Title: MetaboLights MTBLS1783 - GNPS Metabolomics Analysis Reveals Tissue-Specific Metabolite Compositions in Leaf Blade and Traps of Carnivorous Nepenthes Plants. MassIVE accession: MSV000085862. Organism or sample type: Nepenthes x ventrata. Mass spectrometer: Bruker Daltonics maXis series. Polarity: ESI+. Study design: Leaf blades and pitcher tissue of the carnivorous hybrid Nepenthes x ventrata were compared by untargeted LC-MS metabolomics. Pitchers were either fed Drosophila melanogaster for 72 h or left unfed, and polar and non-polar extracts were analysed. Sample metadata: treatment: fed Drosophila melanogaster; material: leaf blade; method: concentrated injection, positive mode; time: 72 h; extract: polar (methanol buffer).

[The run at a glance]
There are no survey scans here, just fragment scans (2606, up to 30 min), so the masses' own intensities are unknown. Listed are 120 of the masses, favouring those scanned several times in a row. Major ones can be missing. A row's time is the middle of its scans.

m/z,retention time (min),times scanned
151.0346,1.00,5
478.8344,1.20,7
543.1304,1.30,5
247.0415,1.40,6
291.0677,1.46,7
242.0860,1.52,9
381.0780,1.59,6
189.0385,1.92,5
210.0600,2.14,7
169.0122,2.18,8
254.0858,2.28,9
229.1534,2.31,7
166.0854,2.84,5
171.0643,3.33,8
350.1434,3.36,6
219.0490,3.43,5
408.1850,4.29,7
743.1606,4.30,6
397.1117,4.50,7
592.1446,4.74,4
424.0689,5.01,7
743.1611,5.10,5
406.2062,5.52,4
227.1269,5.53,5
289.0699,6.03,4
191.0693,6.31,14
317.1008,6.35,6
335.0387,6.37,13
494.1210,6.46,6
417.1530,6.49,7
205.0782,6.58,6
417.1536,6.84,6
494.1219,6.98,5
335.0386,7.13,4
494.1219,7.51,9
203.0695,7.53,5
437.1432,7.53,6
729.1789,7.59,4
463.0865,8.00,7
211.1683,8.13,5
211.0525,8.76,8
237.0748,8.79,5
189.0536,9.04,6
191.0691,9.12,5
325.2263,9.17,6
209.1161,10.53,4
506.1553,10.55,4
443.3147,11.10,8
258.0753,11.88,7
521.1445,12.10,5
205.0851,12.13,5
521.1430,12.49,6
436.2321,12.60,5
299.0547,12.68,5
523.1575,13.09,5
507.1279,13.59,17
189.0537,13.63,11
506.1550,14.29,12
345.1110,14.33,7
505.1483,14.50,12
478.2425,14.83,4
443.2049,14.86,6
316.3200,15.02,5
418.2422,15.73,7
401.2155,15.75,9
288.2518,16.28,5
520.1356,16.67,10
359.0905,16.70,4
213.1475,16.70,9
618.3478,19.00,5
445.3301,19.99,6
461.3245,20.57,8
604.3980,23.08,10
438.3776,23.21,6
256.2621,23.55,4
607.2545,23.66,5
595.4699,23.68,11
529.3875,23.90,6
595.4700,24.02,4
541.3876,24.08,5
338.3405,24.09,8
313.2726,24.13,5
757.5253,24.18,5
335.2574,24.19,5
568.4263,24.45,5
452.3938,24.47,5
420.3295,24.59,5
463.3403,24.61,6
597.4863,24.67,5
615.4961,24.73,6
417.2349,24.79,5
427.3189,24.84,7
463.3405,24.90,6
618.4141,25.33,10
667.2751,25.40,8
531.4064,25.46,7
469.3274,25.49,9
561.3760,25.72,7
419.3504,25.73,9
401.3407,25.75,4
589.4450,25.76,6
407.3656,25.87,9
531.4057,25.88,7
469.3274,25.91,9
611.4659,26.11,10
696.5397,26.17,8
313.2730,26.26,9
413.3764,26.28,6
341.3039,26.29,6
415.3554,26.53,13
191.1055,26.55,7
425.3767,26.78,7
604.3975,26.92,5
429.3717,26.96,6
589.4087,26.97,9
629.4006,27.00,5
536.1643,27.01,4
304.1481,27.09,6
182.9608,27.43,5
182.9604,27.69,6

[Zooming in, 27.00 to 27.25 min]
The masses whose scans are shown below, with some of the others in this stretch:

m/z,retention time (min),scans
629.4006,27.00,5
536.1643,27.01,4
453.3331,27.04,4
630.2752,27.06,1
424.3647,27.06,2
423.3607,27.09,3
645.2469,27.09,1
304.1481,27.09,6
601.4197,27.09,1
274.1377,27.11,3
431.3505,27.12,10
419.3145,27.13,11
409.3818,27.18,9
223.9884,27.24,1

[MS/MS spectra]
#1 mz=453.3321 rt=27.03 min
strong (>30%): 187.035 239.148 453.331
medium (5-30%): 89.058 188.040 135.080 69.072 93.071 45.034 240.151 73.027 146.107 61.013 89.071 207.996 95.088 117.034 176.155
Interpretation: Ion formula probably C30H45O3+. A better scan would help confirm this. Much of the strong signal is not assigned to this ion.

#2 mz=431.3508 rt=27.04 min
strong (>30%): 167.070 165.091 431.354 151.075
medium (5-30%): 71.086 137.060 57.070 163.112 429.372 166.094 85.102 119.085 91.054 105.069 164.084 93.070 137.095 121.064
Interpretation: Ion formula probably C28H47O3+.
Fragment ions: 57.070 = C4H9+; 71.086 = C5H11+; 85.102 = C6H13+; 91.054 = C7H7+; 93.070 = C7H9+; 105.069 = C8H9+; 119.085 = C9H11+; 121.064 = C8H9O+; 137.060 = C8H9O2+; 137.095 = C9H13O+; 151.075 = C9H11O2+; 163.112 = C11H15O+; 165.091 = C10H13O2+; 167.070 = C9H11O3+; 431.354 = C28H47O3+ (precursor)
Candidates for C28H46O3 [M+H]+, with the chance of each: CC(=CCC1=C(O)C(C)=C(C)C(=O)C1=O)CCCC(C)CCCC(C)CCCC(C)C: 0.09; CC1=C(C)C2=C(CCC(C)(CCCC(C)CCCC(C)CCCC(C)C)O2)C(=O)C1=O: 0.07; COC1=C(CC=C(C)CCCC(C)CCCC(C)CCCC(C)C)C(=O)C(C)=CC1=O: 0.04; Cc1c(O)cc2c(c1C)OC(C)(CCCC(C)CCCC(C)CCCC(C)C)CC2=O: 0.03; something else: 0.77

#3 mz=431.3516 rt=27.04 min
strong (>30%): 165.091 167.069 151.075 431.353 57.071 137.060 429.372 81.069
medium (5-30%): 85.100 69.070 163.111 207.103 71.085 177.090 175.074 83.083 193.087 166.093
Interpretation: Ion formula probably C28H47O3+.
Fragment ions: 57.071 = C4H9+; 69.070 = C5H9+; 71.085 = C5H11+; 81.069 = C6H9+; 85.100 = C6H13+; 137.060 = C8H9O2+; 151.075 = C9H11O2+; 163.111 = C11H15O+; 165.091 = C10H13O2+; 167.069 = C9H11O3+; 175.074 = C11H11O2+; 177.090 = C11H13O2+; 431.353 = C28H47O3+ (precursor)
Candidates for C28H46O3 [M+H]+, with the chance of each: CC(=CCC1=C(O)C(C)=C(C)C(=O)C1=O)CCCC(C)CCCC(C)CCCC(C)C: 0.09; CC1=C(C)C2=C(CCC(C)(CCCC(C)CCCC(C)CCCC(C)C)O2)C(=O)C1=O: 0.07; COC1=C(CC=C(C)CCCC(C)CCCC(C)CCCC(C)C)C(=O)C(C)=CC1=O: 0.04; Cc1c(O)cc2c(c1C)OC(C)(CCCC(C)CCCC(C)CCCC(C)C)CC2=O: 0.03; something else: 0.77

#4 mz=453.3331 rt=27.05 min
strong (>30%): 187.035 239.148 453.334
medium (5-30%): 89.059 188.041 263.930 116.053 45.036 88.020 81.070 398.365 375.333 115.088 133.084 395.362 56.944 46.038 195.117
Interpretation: Ion formula probably C30H45O3+. A better scan would help confirm this. Much of the strong signal is not assigned to this ion.

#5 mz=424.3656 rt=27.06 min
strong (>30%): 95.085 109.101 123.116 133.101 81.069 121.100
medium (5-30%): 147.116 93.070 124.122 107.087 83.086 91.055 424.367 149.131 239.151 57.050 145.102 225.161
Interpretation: Fragments with one fitting formula: 147.116 C11H15+, 133.101 C10H13+, 123.116 C9H15+, 121.100 C9H13+, 109.101 C8H13+, 95.085 C7H11+, 93.070 C7H9+, 83.086 C6H11+, 81.069 C6H9+.

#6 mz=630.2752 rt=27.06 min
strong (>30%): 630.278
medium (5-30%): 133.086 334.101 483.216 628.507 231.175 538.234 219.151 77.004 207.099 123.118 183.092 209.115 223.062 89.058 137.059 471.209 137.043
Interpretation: Fragments with one fitting formula: 133.086 C6H13O3+. Often a marker: 133.086 (polyethylene glycol unit); isomers are possible.

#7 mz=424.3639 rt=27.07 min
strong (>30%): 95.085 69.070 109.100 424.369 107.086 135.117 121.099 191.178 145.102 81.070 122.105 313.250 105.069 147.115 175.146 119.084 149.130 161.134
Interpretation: The ion is C30H47O+. What was isolated is the M+1 isotope of that ion.

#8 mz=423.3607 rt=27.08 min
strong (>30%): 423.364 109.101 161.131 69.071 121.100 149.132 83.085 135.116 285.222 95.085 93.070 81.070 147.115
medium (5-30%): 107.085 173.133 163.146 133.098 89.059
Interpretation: Fragments with one fitting formula: 173.133 C13H17+, 161.131 C12H17+, 149.132 C11H17+, 121.100 C9H13+, 109.101 C8H13+, 107.085 C8H11+, 93.070 C7H9+, 81.070 C6H9+.

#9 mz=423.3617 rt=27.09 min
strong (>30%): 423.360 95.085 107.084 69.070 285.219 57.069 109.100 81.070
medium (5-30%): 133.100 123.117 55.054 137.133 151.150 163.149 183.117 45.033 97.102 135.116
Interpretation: Ion formula probably C30H47O+.
Fragment ions: 45.033 = C2H5O+; 55.054 = C4H7+; 57.069 = C4H9+; 69.070 = C5H9+; 81.070 = C6H9+; 95.085 = C7H11+; 97.102 = C7H13+; 107.084 = C8H11+; 109.100 = C8H13+; 123.117 = C9H15+; 135.116 = C10H15+; 137.133 = C10H17+; 163.149 = C12H19+; 183.117 = C14H15+; 285.219 = C20H29O+ loss of C10H18; 423.360 = C30H47O+ (precursor)

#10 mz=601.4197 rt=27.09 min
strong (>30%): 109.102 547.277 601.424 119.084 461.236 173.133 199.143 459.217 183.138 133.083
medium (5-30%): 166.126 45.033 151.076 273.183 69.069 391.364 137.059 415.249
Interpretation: Fragments with one fitting formula: 69.069 C5H9+, 45.033 C2H5O+.

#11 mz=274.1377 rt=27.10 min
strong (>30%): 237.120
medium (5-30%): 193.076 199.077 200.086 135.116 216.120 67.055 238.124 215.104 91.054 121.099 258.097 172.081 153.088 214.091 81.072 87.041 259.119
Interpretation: Fragments with one fitting formula: 135.116 C10H15+, 91.054 C7H7+.

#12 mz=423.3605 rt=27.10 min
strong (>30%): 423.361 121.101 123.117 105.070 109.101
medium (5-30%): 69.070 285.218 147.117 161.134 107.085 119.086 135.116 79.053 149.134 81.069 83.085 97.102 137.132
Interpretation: Ion formula probably C30H47O+.
Fragment ions: 69.070 = C5H9+; 81.069 = C6H9+; 83.085 = C6H11+; 97.102 = C7H13+; 105.070 = C8H9+; 107.085 = C8H11+; 109.101 = C8H13+; 119.086 = C9H11+; 121.101 = C9H13+; 123.117 = C9H15+; 135.116 = C10H15+; 137.132 = C10H17+; 147.117 = C11H15+; 423.361 = C30H47O+ (precursor)

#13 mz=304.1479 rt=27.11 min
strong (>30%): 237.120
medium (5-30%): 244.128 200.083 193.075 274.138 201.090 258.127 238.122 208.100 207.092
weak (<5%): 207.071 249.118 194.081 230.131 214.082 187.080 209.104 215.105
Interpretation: Neutral losses: CH2O to 274.138, C2H4O2 to 244.128.

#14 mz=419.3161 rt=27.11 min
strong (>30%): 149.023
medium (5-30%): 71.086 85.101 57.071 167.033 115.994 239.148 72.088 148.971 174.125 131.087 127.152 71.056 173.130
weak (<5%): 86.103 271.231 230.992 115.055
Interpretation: Likely formula C26H42O4 ([M+H]+, ion C26H43O4+). A better scan would help confirm this.
Fragment ions: 57.071 = C4H9+; 71.086 = C5H11+; 85.101 = C6H13+; 149.023 = C8H5O3+; 167.033 = C8H7O4+
Candidates for C26H42O4 [M+H]+, with the chance of each: Diisononyl phthalate, CC(C)CCCCCCOC(=O)c1ccccc1C(=O)OCCCCCCC(C)C: 0.26; Octyl decyl phthalate, CCCCCCCCCCOC(=O)c1ccccc1C(=O)OCCCCCCCC: 0.06; Dinonyl phthalate, CCCCCCCCCOC(=O)c1ccccc1C(=O)OCCCCCCCCC: 0.04; bis(4,5,5-trimethylhexyl) benzene-1,2-dicarboxylate, CC(CCCOC(=O)c1ccccc1C(=O)OCCCC(C)C(C)(C)C)C(C)(C)C: 0.03; bis(4,5-dimethylheptyl) benzene-1,2-dicarboxylate, CCC(C)C(C)CCCOC(=O)c1ccccc1C(=O)OCCCC(C)C(C)CC: 0.03; something else: 0.58

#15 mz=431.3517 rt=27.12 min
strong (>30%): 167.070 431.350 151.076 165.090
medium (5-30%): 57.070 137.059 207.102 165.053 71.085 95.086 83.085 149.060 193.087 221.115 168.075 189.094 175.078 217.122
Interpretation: Likely formula C28H46O3 ([M+H]+, ion C28H47O3+).
Fragment ions: 57.070 = C4H9+; 71.085 = C5H11+; 83.085 = C6H11+; 95.086 = C7H11+; 137.059 = C8H9O2+; 149.060 = C9H9O2+; 151.076 = C9H11O2+; 165.053 = C9H9O3+; 165.090 = C10H13O2+; 167.070 = C9H11O3+; 217.122 = C14H17O2+; 431.350 = C28H47O3+ (precursor)
Candidates for C28H46O3 [M+H]+, with the chance of each: CC(=CCC1=C(O)C(C)=C(C)C(=O)C1=O)CCCC(C)CCCC(C)CCCC(C)C: 0.25; CC1=C(C)C2=C(CCC(C)(CCCC(C)CCCC(C)CCCC(C)C)O2)C(=O)C1=O: 0.19; 2-hexadecyl-2,7,8-trimethyl-3,4-dihydrochromene-5,6-dione, CCCCCCCCCCCCCCCCC1(C)CCC2=C(O1)C(C)=C(C)C(=O)C2=O: 0.03; something else: 0.53

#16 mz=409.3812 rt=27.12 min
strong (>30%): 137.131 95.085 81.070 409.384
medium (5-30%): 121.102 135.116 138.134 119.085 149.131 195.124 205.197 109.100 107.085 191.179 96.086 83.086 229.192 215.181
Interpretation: The ion is C30H49+. A better scan would help confirm this.
Fragment ions: 81.070 = C6H9+; 83.086 = C6H11+; 95.085 = C7H11+; 107.085 = C8H11+; 119.085 = C9H11+; 121.102 = C9H13+; 135.116 = C10H15+; 137.131 = C10H17+; 191.179 = C14H23+; 409.384 = C30H49+ (precursor)

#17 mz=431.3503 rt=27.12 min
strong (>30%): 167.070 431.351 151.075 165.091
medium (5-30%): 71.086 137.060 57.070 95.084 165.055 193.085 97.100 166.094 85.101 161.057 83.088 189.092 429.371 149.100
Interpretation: Ion formula probably C28H47O3+.
Fragment ions: 57.070 = C4H9+; 71.086 = C5H11+; 85.101 = C6H13+; 97.100 = C7H13+; 137.060 = C8H9O2+; 151.075 = C9H11O2+; 165.055 = C9H9O3+; 165.091 = C10H13O2+; 167.070 = C9H11O3+; 193.085 = C11H13O3+; 431.351 = C28H47O3+ (precursor)
Candidates for C28H46O3 [M+H]+, with the chance of each: CC1=C(C)C2=C(CCC(C)(CCCC(C)CCCC(C)CCCC(C)C)O2)C(=O)C1=O: 0.11; CC(=CCC1=C(O)C(C)=C(C)C(=O)C1=O)CCCC(C)CCCC(C)CCCC(C)C: 0.06; Cc1c(O)cc2c(c1C)OC(C)(CCCC(C)CCCC(C)CCCC(C)C)CC2=O: 0.05; Cc1c(O)cc2c(c1C=O)OC(C)(CCCC(C)CCCC(C)CCCC(C)C)CC2: 0.03; something else: 0.75

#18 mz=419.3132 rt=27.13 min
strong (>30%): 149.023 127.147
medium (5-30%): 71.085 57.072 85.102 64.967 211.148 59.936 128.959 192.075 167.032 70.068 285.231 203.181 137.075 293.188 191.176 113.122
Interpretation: Likely formula C26H42O4 ([M+H]+, ion C26H43O4+).
Fragment ions: 71.085 = C5H11+; 85.102 = C6H13+; 127.147 = C9H19+; 149.023 = C8H5O3+; 211.148 = C16H19+
Candidates for C26H42O4 [M+H]+, with the chance of each: Diisononyl phthalate, CC(C)CCCCCCOC(=O)c1ccccc1C(=O)OCCCCCCC(C)C: 0.29; Octyl decyl phthalate, CCCCCCCCCCOC(=O)c1ccccc1C(=O)OCCCCCCCC: 0.06; Dinonyl phthalate, CCCCCCCCCOC(=O)c1ccccc1C(=O)OCCCCCCCCC: 0.05; bis(4,5,5-trimethylhexyl) benzene-1,2-dicarboxylate, CC(CCCOC(=O)c1ccccc1C(=O)OCCCC(C)C(C)(C)C)C(C)(C)C: 0.03; bis(4,5-dimethylheptyl) benzene-1,2-dicarboxylate, CCC(C)C(C)CCCOC(=O)c1ccccc1C(=O)OCCCC(C)C(C)CC: 0.03; something else: 0.54

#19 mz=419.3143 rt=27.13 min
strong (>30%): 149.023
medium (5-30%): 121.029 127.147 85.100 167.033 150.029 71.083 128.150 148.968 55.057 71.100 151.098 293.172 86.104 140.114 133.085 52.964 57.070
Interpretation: Likely formula C26H42O4 ([M+H]+, ion C26H43O4+). A better scan would help confirm this.
Fragment ions: 57.070 = C4H9+; 85.100 = C6H13+; 127.147 = C9H19+; 149.023 = C8H5O3+; 167.033 = C8H7O4+
Candidates for C26H42O4 [M+H]+, with the chance of each: Diisononyl phthalate, CC(C)CCCCCCOC(=O)c1ccccc1C(=O)OCCCCCCC(C)C: 0.26; Octyl decyl phthalate, CCCCCCCCCCOC(=O)c1ccccc1C(=O)OCCCCCCCC: 0.06; Dinonyl phthalate, CCCCCCCCCOC(=O)c1ccccc1C(=O)OCCCCCCCCC: 0.04; bis(4,5,5-trimethylhexyl) benzene-1,2-dicarboxylate, CC(CCCOC(=O)c1ccccc1C(=O)OCCCC(C)C(C)(C)C)C(C)(C)C: 0.03; bis(4,5-dimethylheptyl) benzene-1,2-dicarboxylate, CCC(C)C(C)CCCOC(=O)c1ccccc1C(=O)OCCCC(C)C(C)CC: 0.03; something else: 0.58

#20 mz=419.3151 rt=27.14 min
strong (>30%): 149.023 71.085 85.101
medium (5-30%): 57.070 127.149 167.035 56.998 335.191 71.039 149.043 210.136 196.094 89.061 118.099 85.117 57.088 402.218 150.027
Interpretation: Likely formula C26H42O4 ([M+H]+, ion C26H43O4+). A better scan would help confirm this.
Fragment ions: 57.070 = C4H9+; 71.085 = C5H11+; 85.101 = C6H13+; 127.149 = C9H19+; 149.023 = C8H5O3+
Candidates for C26H42O4 [M+H]+, with the chance of each: Diisononyl phthalate, CC(C)CCCCCCOC(=O)c1ccccc1C(=O)OCCCCCCC(C)C: 0.26; Octyl decyl phthalate, CCCCCCCCCCOC(=O)c1ccccc1C(=O)OCCCCCCCC: 0.06; Dinonyl phthalate, CCCCCCCCCOC(=O)c1ccccc1C(=O)OCCCCCCCCC: 0.04; bis(4,5,5-trimethylhexyl) benzene-1,2-dicarboxylate, CC(CCCOC(=O)c1ccccc1C(=O)OCCCC(C)C(C)(C)C)C(C)(C)C: 0.03; bis(4,5-dimethylheptyl) benzene-1,2-dicarboxylate, CCC(C)C(C)CCCOC(=O)c1ccccc1C(=O)OCCCC(C)C(C)CC: 0.03; something else: 0.58

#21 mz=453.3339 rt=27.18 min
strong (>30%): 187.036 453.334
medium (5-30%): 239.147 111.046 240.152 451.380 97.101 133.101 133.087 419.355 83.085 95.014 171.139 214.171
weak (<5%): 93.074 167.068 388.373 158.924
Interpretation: Ion formula probably C28H46NaO3+. Another ion of the same compound would help confirm this.
Fragment ions: 83.085 = C6H11+; 97.101 = C7H13+; 133.101 = C10H13+; 167.068 = C7H12NaO3+; 187.036 = C9H8NaO3+; 453.334 = C28H46NaO3+ (precursor)

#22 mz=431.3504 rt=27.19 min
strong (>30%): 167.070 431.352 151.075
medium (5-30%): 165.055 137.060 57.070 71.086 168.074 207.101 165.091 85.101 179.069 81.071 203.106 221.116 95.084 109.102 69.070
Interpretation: Ion formula probably C28H47O3+.
Fragment ions: 57.070 = C4H9+; 69.070 = C5H9+; 71.086 = C5H11+; 81.071 = C6H9+; 85.101 = C6H13+; 137.060 = C8H9O2+; 151.075 = C9H11O2+; 165.055 = C9H9O3+; 165.091 = C10H13O2+; 167.070 = C9H11O3+; 179.069 = C10H11O3+; 203.106 = C13H15O2+; 207.101 = C12H15O3+; 221.116 = C13H17O3+; 431.352 = C28H47O3+ (precursor)
Candidates for C28H46O3 [M+H]+, with the chance of each: CC(=CCC1=C(O)C(C)=C(C)C(=O)C1=O)CCCC(C)CCCC(C)CCCC(C)C: 0.09; CC1=C(C)C2=C(CCC(C)(CCCC(C)CCCC(C)CCCC(C)C)O2)C(=O)C1=O: 0.07; COC1=C(CC=C(C)CCCC(C)CCCC(C)CCCC(C)C)C(=O)C(C)=CC1=O: 0.04; Cc1c(O)cc2c(c1C)OC(C)(CCCC(C)CCCC(C)CCCC(C)C)CC2=O: 0.03; something else: 0.77

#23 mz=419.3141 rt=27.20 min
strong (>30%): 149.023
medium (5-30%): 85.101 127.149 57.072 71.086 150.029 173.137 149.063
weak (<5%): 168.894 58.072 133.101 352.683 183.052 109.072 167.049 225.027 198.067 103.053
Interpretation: Likely formula C26H42O4 ([M+H]+, ion C26H43O4+). A better scan would help confirm this.
Fragment ions: 71.086 = C5H11+; 85.101 = C6H13+; 133.101 = C10H13+; 149.023 = C8H5O3+; 167.049 = C12H7O+

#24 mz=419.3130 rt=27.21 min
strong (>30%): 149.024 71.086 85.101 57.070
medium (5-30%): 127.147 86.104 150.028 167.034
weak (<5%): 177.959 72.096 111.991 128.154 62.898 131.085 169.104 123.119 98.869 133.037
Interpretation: Ranked ion formulas (unconfirmed): C26H43O4+, score 0.71. Top candidate: [M+H]+ of C26H42O4. Assuming C26H43O4+: fragment formulas: 167.034 C8H7O4+, 149.024 C8H5O3+, 127.147 C9H19+, 85.101 C6H13+, 71.086 C5H11+, 57.070 C4H9+. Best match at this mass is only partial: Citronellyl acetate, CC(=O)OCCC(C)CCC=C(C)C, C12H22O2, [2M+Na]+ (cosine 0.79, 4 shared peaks).

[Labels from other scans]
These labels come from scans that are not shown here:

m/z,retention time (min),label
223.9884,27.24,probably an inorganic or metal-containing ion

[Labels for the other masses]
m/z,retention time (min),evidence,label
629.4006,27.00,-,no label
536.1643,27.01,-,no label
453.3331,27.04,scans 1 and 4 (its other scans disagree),tentatively C30H45O3+ (the spectrum may be mixed)
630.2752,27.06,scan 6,no label
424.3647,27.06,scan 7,perhaps an isotope peak of C30H47O+
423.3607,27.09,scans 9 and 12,tentatively C30H47O+
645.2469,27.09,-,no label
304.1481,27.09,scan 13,no label
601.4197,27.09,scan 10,no label
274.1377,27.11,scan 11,no label
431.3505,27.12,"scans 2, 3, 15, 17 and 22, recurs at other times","probably C28H46O3 [M+H]+ (perhaps background, or a peak's tail)"
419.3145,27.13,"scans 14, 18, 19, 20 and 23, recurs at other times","probably C26H42O4 [M+H]+ (perhaps background, or a peak's tail)"
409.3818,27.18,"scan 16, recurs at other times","probably C30H49+ (perhaps background, or a peak's tail)"